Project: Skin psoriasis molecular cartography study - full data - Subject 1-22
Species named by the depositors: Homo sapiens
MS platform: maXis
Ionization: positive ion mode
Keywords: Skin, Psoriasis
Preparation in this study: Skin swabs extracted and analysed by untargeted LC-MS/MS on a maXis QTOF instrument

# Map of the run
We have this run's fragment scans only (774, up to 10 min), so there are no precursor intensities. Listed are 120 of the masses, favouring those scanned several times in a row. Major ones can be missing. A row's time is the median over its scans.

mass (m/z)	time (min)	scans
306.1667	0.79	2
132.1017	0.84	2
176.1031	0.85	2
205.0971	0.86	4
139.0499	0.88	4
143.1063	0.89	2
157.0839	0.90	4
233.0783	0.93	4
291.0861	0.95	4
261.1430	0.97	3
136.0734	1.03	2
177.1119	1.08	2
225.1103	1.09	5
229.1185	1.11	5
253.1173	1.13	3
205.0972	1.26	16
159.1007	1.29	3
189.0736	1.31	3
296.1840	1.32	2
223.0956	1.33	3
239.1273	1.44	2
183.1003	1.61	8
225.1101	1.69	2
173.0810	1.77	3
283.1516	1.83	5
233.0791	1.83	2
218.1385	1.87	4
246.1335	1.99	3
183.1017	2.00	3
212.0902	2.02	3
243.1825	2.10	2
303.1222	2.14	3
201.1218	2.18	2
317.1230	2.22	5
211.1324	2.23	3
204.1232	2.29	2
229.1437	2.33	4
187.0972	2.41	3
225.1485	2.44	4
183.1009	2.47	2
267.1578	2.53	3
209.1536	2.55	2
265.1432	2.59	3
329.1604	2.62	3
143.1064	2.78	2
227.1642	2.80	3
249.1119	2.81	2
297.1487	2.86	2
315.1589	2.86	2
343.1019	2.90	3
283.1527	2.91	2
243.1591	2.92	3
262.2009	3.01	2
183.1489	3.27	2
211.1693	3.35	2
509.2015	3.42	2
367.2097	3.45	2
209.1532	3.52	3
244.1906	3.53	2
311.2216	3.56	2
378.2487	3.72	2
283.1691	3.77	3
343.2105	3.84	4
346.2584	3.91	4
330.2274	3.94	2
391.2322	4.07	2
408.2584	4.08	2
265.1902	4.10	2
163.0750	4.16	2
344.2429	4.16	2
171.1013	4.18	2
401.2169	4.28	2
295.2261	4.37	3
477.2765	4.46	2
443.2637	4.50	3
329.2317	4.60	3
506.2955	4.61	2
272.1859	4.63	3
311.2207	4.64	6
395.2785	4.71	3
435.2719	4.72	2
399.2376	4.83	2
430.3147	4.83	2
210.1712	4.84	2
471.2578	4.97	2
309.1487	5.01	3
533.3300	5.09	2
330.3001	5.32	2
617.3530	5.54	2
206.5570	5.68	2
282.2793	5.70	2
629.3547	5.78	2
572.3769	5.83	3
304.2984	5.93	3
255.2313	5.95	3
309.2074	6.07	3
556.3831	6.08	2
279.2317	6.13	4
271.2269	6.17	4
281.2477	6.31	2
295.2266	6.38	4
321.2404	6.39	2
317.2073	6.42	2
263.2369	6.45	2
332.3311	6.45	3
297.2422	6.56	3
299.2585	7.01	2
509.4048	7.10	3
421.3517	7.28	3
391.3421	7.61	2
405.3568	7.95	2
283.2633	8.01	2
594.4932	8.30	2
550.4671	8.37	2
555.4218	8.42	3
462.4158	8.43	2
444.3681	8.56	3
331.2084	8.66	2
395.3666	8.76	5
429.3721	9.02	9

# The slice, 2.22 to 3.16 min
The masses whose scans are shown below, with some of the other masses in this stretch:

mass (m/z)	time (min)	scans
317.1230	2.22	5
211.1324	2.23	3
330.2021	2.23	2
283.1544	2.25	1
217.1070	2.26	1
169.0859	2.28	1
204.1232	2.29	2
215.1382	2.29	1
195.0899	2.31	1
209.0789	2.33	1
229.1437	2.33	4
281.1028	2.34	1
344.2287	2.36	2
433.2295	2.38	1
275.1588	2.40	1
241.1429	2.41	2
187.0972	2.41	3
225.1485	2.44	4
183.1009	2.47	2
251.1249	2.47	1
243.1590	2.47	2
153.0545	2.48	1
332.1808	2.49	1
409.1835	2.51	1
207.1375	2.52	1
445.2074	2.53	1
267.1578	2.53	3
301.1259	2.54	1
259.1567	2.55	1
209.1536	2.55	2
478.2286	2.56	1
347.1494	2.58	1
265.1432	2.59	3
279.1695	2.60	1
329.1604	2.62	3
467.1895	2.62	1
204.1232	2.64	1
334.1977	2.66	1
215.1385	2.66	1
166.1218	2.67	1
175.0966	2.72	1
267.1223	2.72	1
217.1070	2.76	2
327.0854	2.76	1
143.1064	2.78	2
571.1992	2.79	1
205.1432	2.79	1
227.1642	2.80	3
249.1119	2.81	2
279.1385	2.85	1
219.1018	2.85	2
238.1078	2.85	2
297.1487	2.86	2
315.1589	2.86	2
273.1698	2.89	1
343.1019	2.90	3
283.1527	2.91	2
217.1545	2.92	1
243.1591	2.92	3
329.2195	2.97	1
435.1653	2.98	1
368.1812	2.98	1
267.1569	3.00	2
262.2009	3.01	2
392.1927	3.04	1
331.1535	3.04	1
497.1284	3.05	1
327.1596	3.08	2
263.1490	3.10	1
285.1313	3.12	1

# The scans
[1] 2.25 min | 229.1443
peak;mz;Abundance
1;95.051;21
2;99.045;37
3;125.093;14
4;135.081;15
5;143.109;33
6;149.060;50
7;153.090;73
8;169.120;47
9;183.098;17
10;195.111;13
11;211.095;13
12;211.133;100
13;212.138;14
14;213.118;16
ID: Composition C12H21O4+; not identified further. A better scan would help confirm this.
Peaks: 99.045: C5H7O2+ | 135.081: C9H11O+ | 149.060: C9H9O2+ | 153.090: C9H13O2+ (C3H8O2 lost) | 211.133: C12H19O3+ (H2O lost)

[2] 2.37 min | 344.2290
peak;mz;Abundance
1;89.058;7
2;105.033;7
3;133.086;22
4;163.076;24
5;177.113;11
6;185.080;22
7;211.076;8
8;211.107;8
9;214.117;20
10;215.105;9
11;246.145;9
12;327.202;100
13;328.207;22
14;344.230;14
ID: Likely heptaethylene glycol, OCCOCCOCCOCCOCCOCCOCCO (C14H30O8, [M+NH4]+). A better scan would help confirm this.
Ranked candidates for C14H30O8 [M+NH4]+: heptaethylene glycol, OCCOCCOCCOCCOCCOCCOCCO (0.79) | none of these (0.21)
Peaks: 105.033: C7H5O+ | 133.086: C6H13O3+ (*CCOCCOCCO) | 163.076: C10H11O2+ | 177.113: C11H15NO+• | 185.080: C9H13O4+ | 327.202: C14H31O8+ (NH3 lost) | 344.230: C14H34NO8+ precursor

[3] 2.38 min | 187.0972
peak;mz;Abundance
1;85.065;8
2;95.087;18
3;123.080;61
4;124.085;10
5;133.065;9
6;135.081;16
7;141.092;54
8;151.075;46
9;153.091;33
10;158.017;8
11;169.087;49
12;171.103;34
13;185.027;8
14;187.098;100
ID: Losses from the precursor: H2O to 169.087, 2 H2O to 151.075, CH2O2 to 141.092, 3 H2O to 133.065. Ranked ion formulas (unconfirmed): C9H15O4+ 0.90. The first would be C9H14O4 as [M+H]+. Under C9H15O4+: assigned ions: 169.087 C9H13O3+, 151.075 C9H11O2+, 141.092 C8H13O2+, 133.065 C9H9O+, 123.080 C8H11O+, 85.065 C5H9O+. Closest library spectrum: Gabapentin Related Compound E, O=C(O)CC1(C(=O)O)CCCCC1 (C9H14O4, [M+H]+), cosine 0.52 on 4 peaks; too weak to name it.

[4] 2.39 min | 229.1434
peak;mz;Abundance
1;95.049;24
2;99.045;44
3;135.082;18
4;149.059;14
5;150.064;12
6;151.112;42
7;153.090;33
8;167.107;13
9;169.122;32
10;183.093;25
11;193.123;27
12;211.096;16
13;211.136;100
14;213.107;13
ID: Best ion formula, uncertain: C12H21O4+.

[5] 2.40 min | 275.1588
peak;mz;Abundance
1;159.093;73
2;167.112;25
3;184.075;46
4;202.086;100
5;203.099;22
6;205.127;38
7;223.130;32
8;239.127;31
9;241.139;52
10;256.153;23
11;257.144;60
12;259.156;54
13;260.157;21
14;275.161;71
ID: No confident match or formula.

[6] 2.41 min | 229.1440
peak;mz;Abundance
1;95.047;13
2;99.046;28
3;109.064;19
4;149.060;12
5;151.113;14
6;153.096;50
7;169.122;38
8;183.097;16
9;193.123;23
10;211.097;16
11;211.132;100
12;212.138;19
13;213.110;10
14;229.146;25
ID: Composition C12H21O4+; not identified further. A better scan would help confirm this.
Peaks: 109.064: C7H9O+ | 149.060: C9H9O2+ | 151.113: C10H15O+ (C2H6O3 lost) | 169.122: C10H17O2+ (C2H4O2 lost) | 193.123: C12H17O2+ (2 H2O lost) | 211.132: C12H19O3+ (H2O lost) | 213.110: C11H17O4+ (CH4 lost) | 229.146: C12H21O4+ precursor

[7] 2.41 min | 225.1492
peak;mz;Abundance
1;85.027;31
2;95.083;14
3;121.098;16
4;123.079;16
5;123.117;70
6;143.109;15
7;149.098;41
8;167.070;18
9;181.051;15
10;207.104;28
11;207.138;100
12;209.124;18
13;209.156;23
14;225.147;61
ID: Composition C13H21O3+; not identified further. A better scan would help confirm this.

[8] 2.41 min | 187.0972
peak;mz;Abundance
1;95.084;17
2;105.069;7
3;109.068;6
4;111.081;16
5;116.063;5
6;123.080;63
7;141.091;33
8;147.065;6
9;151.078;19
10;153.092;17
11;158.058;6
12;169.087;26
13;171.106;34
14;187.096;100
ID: C9H15O4+; most likely C9H14O4 as [M+H]+. No structure assigned. A better scan would help confirm this.
Peaks: 105.069: C8H9+ | 111.081: C7H11O+ (C2H4O3 lost) | 123.080: C8H11O+ (CH2O2 + H2O lost) | 141.091: C8H13O2+ (CH2O2 lost) | 147.065: C6H11O4+ (C3H4 lost) | 187.096: C9H15O4+ precursor

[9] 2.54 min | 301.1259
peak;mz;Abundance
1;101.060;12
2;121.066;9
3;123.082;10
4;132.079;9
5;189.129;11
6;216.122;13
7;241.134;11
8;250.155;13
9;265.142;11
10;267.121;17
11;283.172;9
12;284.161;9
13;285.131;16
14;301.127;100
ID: Best ion formula, uncertain: C12H22NaO7+. Another ion of the same compound would help confirm this.

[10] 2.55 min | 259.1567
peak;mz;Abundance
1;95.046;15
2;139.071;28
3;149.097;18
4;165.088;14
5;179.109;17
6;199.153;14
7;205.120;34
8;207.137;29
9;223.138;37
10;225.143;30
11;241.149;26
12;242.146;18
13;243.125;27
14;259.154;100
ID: Unassigned.

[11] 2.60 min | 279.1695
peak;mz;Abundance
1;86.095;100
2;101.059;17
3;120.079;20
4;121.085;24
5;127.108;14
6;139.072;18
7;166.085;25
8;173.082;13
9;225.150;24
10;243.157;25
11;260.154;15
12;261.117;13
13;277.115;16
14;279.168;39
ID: Low-mass fragments fit 121.085 C5H13O3+, 86.095 C5H12N+. Often a marker: 86.095 (leucine or isoleucine immonium); isomers are possible. Ranked ion formulas (unconfirmed): C15H23N2O3+ 0.27.

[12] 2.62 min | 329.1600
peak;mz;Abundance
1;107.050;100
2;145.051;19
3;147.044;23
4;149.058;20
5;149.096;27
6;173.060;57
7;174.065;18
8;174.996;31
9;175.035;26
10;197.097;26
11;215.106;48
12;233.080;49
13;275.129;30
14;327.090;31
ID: Best ion formula, uncertain: C16H25O7+.
Ranked candidates for C16H24O7 [M+H]+: Rhododendrin, CC(CCc1ccc(O)cc1)OC1OC(CO)C(O)C(O)C1O (0.29) | CC(O)CCc1ccc(OC2OC(CO)C(O)C(O)C2O)cc1 (0.07) | CC(CCc1ccc(O)cc1)OC1C(CO)OC(O)C(O)C1O (0.03) | none of these (0.61)
Peaks: 107.050: C7H7O+ | 147.044: C9H7O2+ | 149.096: C10H13O+ | 173.060: C11H9O2+ | 197.097: C14H13O+ | 215.106: C14H15O2+ | 233.080: C13H13O4+ | 275.129: C16H19O4+ (3 H2O lost)

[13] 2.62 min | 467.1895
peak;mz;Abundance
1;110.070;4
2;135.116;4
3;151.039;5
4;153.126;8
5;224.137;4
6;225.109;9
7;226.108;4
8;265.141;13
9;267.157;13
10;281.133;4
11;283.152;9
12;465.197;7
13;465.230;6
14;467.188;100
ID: Not annotated.

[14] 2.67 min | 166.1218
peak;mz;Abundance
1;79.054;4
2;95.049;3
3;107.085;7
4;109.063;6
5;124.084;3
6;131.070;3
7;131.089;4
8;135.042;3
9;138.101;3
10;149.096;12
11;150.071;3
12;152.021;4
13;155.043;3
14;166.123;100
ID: Composition C10H16NO+; not identified further.

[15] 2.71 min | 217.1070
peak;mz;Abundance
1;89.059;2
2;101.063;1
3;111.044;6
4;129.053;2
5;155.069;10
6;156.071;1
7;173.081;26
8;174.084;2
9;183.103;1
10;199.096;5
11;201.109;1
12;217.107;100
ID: [M+H]+ of C10H16O5; best candidate, uncertain: Lactone G (AA-DEG), O=C1CCCCC(=O)OCCOCCO1. A better scan would help confirm this.
Ranked candidates for C10H16O5 [M+H]+: Lactone G (AA-DEG), O=C1CCCCC(=O)OCCOCCO1 (0.58) | none of these (0.42)
Peaks: 89.059: C4H9O2+ | 111.044: C6H7O2+ | 129.053: C6H9O3+ (C4H8O2 lost) | 155.069: C8H11O3+ (C2H6O2 lost) | 173.081: C8H13O4+ (C2H4O lost) | 199.096: C10H15O4+ (H2O lost) | 217.107: C10H17O5+ precursor

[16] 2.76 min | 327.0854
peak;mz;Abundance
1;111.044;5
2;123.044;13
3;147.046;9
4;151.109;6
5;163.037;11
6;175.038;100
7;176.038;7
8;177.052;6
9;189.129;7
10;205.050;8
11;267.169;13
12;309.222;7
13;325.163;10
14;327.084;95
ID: Best ion formula, uncertain: C18H15O6+.
Peaks: 111.044: C6H7O2+ | 123.044: C7H7O2+ | 175.038: C10H7O3+ | 205.050: C11H9O4+ | 327.084: C18H15O6+ precursor

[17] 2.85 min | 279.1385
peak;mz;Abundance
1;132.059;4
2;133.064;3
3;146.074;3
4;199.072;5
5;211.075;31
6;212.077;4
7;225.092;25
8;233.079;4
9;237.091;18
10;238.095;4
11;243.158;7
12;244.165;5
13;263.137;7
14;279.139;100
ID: C19H19O2+; most likely C19H18O2 as [M+H]+. No structure assigned.
Peaks: 133.064: C9H9O+ | 146.074: C10H10O+• | 211.075: C14H11O2+ (C5H8 lost) | 225.092: C15H13O2+ (C4H6 lost) | 237.091: C16H13O2+ (C3H6 lost) | 279.139: C19H19O2+ precursor

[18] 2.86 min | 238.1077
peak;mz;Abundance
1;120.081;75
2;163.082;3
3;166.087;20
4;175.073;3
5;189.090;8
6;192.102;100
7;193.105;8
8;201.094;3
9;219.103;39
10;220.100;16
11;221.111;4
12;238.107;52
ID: [M+H]+ of C12H15NO4; best candidate, uncertain: N-lactoyl-phenylalanine, CC(O)C(=O)NC(Cc1ccccc1)C(=O)O.
Ranked candidates for C12H15NO4 [M+H]+: N-lactoyl-phenylalanine, CC(O)C(=O)NC(Cc1ccccc1)C(=O)O (0.62) | none of these (0.38)
Peaks: 120.081: C8H10N+ | 166.087: C9H12NO2+ (C3H4O2 lost) | 192.102: C11H14NO2+ (CH2O2 lost) | 238.107: C12H16NO4+ precursor

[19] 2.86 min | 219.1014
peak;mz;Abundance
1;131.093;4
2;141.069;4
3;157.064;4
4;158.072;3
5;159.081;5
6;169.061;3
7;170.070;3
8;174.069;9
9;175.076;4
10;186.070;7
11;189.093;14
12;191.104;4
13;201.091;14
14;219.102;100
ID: Composition C13H15O3+; not identified further.

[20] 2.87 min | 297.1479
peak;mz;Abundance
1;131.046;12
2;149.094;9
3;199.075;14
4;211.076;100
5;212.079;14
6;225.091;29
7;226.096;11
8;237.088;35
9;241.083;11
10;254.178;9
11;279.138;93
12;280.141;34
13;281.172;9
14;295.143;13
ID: C19H21O3+; most likely C19H20O3 as [M+H]+. No structure assigned. A better scan would help confirm this.
Ranked candidates for C19H20O3 [M+H]+: Cryptotanshinone, CC1COC2=C1C(=O)C(=O)c1c2ccc2c1CCCC2(C)C (0.15) | none of these (0.85)
Peaks: 199.075: C13H11O2+ (C6H10O lost) | 211.076: C14H11O2+ (C5H10O lost) | 225.091: C15H13O2+ (C4H8O lost) | 279.138: C19H19O2+ (H2O lost)

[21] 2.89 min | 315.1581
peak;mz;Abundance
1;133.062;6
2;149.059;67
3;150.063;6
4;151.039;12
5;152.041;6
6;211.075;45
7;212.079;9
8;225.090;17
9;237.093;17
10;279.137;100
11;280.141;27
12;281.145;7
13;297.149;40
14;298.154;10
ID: C19H23O4+; most likely C19H22O4 as [M+H]+. No structure assigned.
Peaks: 149.059: C9H9O2+ | 151.039: C8H7O3+ | 211.075: C14H11O2+ | 225.090: C15H13O2+ (C4H10O2 lost) | 279.137: C19H19O2+ (2 H2O lost) | 297.149: C19H21O3+ (H2O lost)

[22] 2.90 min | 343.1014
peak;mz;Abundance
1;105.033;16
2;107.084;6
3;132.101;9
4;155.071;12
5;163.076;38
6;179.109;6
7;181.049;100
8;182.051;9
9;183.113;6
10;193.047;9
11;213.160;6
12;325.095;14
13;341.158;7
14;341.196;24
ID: Best ion formula, uncertain: C15H19O9+. A better scan would help confirm this.
Peaks: 105.033: C7H5O+ | 107.084: C8H11+ | 155.071: C8H11O3+ | 163.076: C10H11O2+ | 181.049: C9H9O4+

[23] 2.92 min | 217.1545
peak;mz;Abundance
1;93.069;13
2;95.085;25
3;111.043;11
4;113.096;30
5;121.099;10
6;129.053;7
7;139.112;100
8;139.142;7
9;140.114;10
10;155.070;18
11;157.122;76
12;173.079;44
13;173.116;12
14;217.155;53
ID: Best ion formula, uncertain: C10H21N2O3+.
Peaks: 93.069: C7H9+ | 95.085: C7H11+ | 111.043: C6H7O2+ | 113.096: C7H13O+ | 129.053: C6H9O3+ (C4H12N2 lost) | 139.112: C9H15O+ (CH6N2O2 lost) | 157.122: C9H17O2+ (CH4N2O lost) | 173.116: C9H17O3+ (CH4N2 lost) | 217.155: C10H21N2O3+ precursor

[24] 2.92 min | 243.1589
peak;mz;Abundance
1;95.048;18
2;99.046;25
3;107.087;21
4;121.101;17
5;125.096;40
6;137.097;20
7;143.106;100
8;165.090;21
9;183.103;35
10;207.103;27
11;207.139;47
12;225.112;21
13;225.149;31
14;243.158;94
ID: C13H23O4+; most likely C13H22O4 as [M+H]+. No structure assigned.
Peaks: 95.048: C6H7O+ | 121.101: C9H13+ | 125.096: C8H13O+ | 137.097: C9H13O+ | 143.106: C8H15O2+ | 165.090: C10H13O2+ | 207.139: C13H19O2+ (2 H2O lost) | 225.149: C13H21O3+ (H2O lost) | 243.158: C13H23O4+ precursor

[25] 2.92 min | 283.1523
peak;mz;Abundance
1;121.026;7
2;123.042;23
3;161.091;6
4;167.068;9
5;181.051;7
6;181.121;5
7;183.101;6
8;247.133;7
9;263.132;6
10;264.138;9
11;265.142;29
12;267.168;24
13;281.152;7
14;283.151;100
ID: Best ion formula, uncertain: C15H23O5+. A better scan would help confirm this.

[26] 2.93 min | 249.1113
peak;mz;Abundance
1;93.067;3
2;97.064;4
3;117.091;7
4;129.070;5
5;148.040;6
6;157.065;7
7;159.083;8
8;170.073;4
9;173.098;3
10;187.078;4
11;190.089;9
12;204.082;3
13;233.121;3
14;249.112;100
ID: Best ion formula, uncertain: C14H17O4+.

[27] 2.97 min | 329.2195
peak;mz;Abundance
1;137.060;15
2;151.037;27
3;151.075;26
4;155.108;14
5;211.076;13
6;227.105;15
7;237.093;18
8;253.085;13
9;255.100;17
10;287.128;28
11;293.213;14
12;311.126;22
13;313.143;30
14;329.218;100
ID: Best ion formula, uncertain: C15H29N4O4+. A better scan would help confirm this. Much of the strong signal is not assigned to this ion.

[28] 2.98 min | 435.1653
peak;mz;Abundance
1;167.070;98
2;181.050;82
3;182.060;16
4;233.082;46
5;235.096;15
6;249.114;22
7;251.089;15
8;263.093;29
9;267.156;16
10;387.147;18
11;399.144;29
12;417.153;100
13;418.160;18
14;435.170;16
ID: [M+H]+ of C22H26O9; best candidate, uncertain: Ciwujiatone, COc1cc(C(=O)C2COC(c3cc(OC)c(O)c(OC)c3)C2CO)cc(OC)c1O.
Ranked candidates for C22H26O9 [M+H]+: Ciwujiatone, COc1cc(C(=O)C2COC(c3cc(OC)c(O)c(OC)c3)C2CO)cc(OC)c1O (0.57) | none of these (0.43)
Peaks: 167.070: C9H11O3+ | 181.050: C9H9O4+ | 233.082: C13H13O4+ | 235.096: C13H15O4+ | 251.089: C13H15O5+ | 263.093: C14H15O5+ | 399.144: C22H23O7+ (2 H2O lost) | 417.153: C22H25O8+ (H2O lost)

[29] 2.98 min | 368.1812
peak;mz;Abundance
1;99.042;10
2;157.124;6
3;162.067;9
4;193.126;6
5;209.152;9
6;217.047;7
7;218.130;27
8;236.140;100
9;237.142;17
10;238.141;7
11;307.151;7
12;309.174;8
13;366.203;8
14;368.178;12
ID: Best ion formula, uncertain: C17H26N3O6+.
Ranked candidates for C17H25N3O6 [M+H]+: CCCC(=O)CC(C)=Cc1cn(C2OC(CO)C(O)C2O)c(=O)nc1N (0.14) | none of these (0.86)
Peaks: 162.067: C8H8N3O+ | 217.047: C7H9N2O6+ | 218.130: C12H16N3O+ | 236.140: C12H18N3O2+ | 368.178: C17H26N3O6+ precursor

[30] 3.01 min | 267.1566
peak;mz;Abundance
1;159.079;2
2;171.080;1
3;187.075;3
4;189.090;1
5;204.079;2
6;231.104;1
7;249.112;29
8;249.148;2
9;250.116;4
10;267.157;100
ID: Composition C13H24NaO4+; not identified further.

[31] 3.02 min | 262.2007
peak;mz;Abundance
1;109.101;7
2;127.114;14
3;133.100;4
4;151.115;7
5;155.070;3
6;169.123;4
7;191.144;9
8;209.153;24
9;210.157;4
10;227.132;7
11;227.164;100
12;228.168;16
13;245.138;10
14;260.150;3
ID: C13H28NO4+; most likely C13H24O4 as [M+NH4]+. No structure assigned. A better scan would help confirm this.
Peaks: 109.101: C8H13+ | 191.144: C13H19O+ | 209.153: C13H21O2+ (2 H2O + NH3 lost) | 227.164: C13H23O3+ (H2O + NH3 lost)

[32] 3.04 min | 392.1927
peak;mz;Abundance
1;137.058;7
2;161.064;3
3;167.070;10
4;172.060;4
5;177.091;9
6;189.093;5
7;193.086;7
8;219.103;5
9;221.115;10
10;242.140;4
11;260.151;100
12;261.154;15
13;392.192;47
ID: Probably not a sample metabolite as such: magnesium adduct ion, MgC16H33N2O5Cl+.

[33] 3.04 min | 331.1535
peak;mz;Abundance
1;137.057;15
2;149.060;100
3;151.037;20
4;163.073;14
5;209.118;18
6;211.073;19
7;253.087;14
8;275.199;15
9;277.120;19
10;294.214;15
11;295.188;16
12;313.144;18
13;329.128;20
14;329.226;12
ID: C19H23O5+; most likely C19H22O5 as [M+H]+. No structure assigned.

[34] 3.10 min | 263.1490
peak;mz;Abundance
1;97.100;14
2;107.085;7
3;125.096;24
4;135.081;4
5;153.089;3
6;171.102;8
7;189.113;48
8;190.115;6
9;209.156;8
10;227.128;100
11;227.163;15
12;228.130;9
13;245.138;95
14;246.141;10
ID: A weak lead: MG 9:1;O2, C12H22O6, [M+H]+.
Peaks: 97.100: C7H13+ | 107.085: C8H11+ | 125.096: C8H13O+ | 135.081: C9H11O+ | 171.102: C9H15O3+ (C3H8O3 lost) | 189.113: C9H17O4+ (C3H6O2 lost) | 227.128: C12H19O4+ (2 H2O lost) | 245.138: C12H21O5+ (H2O lost)

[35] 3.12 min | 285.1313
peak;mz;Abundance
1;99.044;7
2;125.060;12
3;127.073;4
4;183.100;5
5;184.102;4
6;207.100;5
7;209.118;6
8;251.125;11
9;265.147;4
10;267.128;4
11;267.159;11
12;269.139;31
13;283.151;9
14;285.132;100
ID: Appears at about the same time as scan 34, and the two masses fit one molecule, C12H22O6, as [M+H]+ there and [M+Na]+ here. That would make the ion C12H22NaO6+.

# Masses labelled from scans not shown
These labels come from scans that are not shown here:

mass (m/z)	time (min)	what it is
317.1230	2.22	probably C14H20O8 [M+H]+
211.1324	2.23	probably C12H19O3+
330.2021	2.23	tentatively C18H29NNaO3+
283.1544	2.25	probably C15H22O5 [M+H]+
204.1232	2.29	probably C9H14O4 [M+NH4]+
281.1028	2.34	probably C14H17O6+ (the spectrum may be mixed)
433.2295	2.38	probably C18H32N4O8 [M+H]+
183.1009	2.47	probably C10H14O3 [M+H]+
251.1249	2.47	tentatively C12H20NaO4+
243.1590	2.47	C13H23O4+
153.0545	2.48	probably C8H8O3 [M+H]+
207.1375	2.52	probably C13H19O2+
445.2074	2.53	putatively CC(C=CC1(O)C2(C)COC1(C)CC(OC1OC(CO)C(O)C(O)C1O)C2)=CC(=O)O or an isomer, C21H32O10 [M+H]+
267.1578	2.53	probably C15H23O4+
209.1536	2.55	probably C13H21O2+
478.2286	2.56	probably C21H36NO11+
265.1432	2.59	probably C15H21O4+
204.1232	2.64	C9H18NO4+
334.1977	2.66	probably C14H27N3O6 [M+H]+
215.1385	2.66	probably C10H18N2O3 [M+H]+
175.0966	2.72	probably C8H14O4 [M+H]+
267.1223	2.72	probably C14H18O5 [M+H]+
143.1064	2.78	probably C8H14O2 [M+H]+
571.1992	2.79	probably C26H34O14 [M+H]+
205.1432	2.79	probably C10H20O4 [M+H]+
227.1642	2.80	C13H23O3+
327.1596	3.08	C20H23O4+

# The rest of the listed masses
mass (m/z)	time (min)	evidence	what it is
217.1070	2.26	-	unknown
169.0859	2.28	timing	probably [M+H-H2O]+ of the molecule that gives 204.1232 (C9H14O4)
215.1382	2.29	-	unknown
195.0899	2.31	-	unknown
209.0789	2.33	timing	probably [M+Na]+ of the molecule that gives 204.1232 (C9H14O4)
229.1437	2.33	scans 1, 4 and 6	probably C12H21O4+
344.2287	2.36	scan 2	likely heptaethylene glycol, C14H30O8 [M+NH4]+, usually a lab contaminant
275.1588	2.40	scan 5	unknown
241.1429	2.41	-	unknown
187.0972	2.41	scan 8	probably C9H14O4 [M+H]+
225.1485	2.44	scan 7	probably C13H21O3+
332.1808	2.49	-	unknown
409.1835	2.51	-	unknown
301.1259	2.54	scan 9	tentatively C12H22NaO7+
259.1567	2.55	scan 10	unknown
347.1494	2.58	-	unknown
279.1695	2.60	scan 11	unknown
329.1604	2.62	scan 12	tentatively C16H25O7+
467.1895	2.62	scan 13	unknown
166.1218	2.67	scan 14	probably C10H16NO+
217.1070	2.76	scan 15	tentatively Lactone G (AA-DEG), C10H16O5 [M+H]+, usually a lab contaminant
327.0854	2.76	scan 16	tentatively C18H15O6+
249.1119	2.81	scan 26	tentatively C14H17O4+
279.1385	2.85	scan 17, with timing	probably [M+H-2H2O]+ of the molecule that gives 315.1589 (C19H22O4)
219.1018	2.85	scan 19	probably C13H15O3+
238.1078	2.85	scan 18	tentatively N-lactoyl-phenylalanine, C12H15NO4 [M+H]+
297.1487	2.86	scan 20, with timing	probably [M+H-H2O]+ of the molecule that gives 315.1589 (C19H22O4)
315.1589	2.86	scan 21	probably C19H22O4 [M+H]+
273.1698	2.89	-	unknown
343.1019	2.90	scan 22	tentatively C15H19O9+
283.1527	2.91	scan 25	tentatively C15H23O5+
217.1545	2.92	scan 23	tentatively C10H21N2O3+
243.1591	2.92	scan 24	probably C13H22O4 [M+H]+
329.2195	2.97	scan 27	tentatively C15H29N4O4+ (the spectrum may be mixed)
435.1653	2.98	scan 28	tentatively Ciwujiatone, C22H26O9 [M+H]+
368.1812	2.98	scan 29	tentatively C17H26N3O6+
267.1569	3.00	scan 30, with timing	probably [M+Na]+ of the molecule that gives 262.2009 (C13H24O4)
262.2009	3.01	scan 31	probably C13H24O4 [M+NH4]+
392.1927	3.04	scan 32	probably a magnesium adduct ion
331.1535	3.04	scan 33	probably C19H22O5 [M+H]+
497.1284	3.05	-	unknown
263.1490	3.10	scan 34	tentatively MG 9:1;O2, C12H22O6 [M+H]+
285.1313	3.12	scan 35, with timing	probably [M+Na]+ of the molecule that gives 263.1490 (tentatively MG 9:1;O2)

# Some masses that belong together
- At 2.29 min, 3 masses probably come from one molecule, C9H14O4: 204.1232 [M+NH4]+, 209.0789 [M+Na]+ and 169.0859 [M+H-H2O]+.
- At 2.86 min, 3 masses probably come from one molecule, C19H22O4: 315.1589 [M+H]+, 297.1487 [M+H-H2O]+ and 279.1385 [M+H-2H2O]+.
- At 3.01 min, 2 masses probably come from one molecule, C13H24O4: 262.2009 [M+NH4]+ and 267.1569 [M+Na]+.
- At 3.10 min, 2 masses probably come from one molecule, tentatively MG 9:1;O2 (C12H22O6): 263.1490 [M+H]+ and 285.1313 [M+Na]+.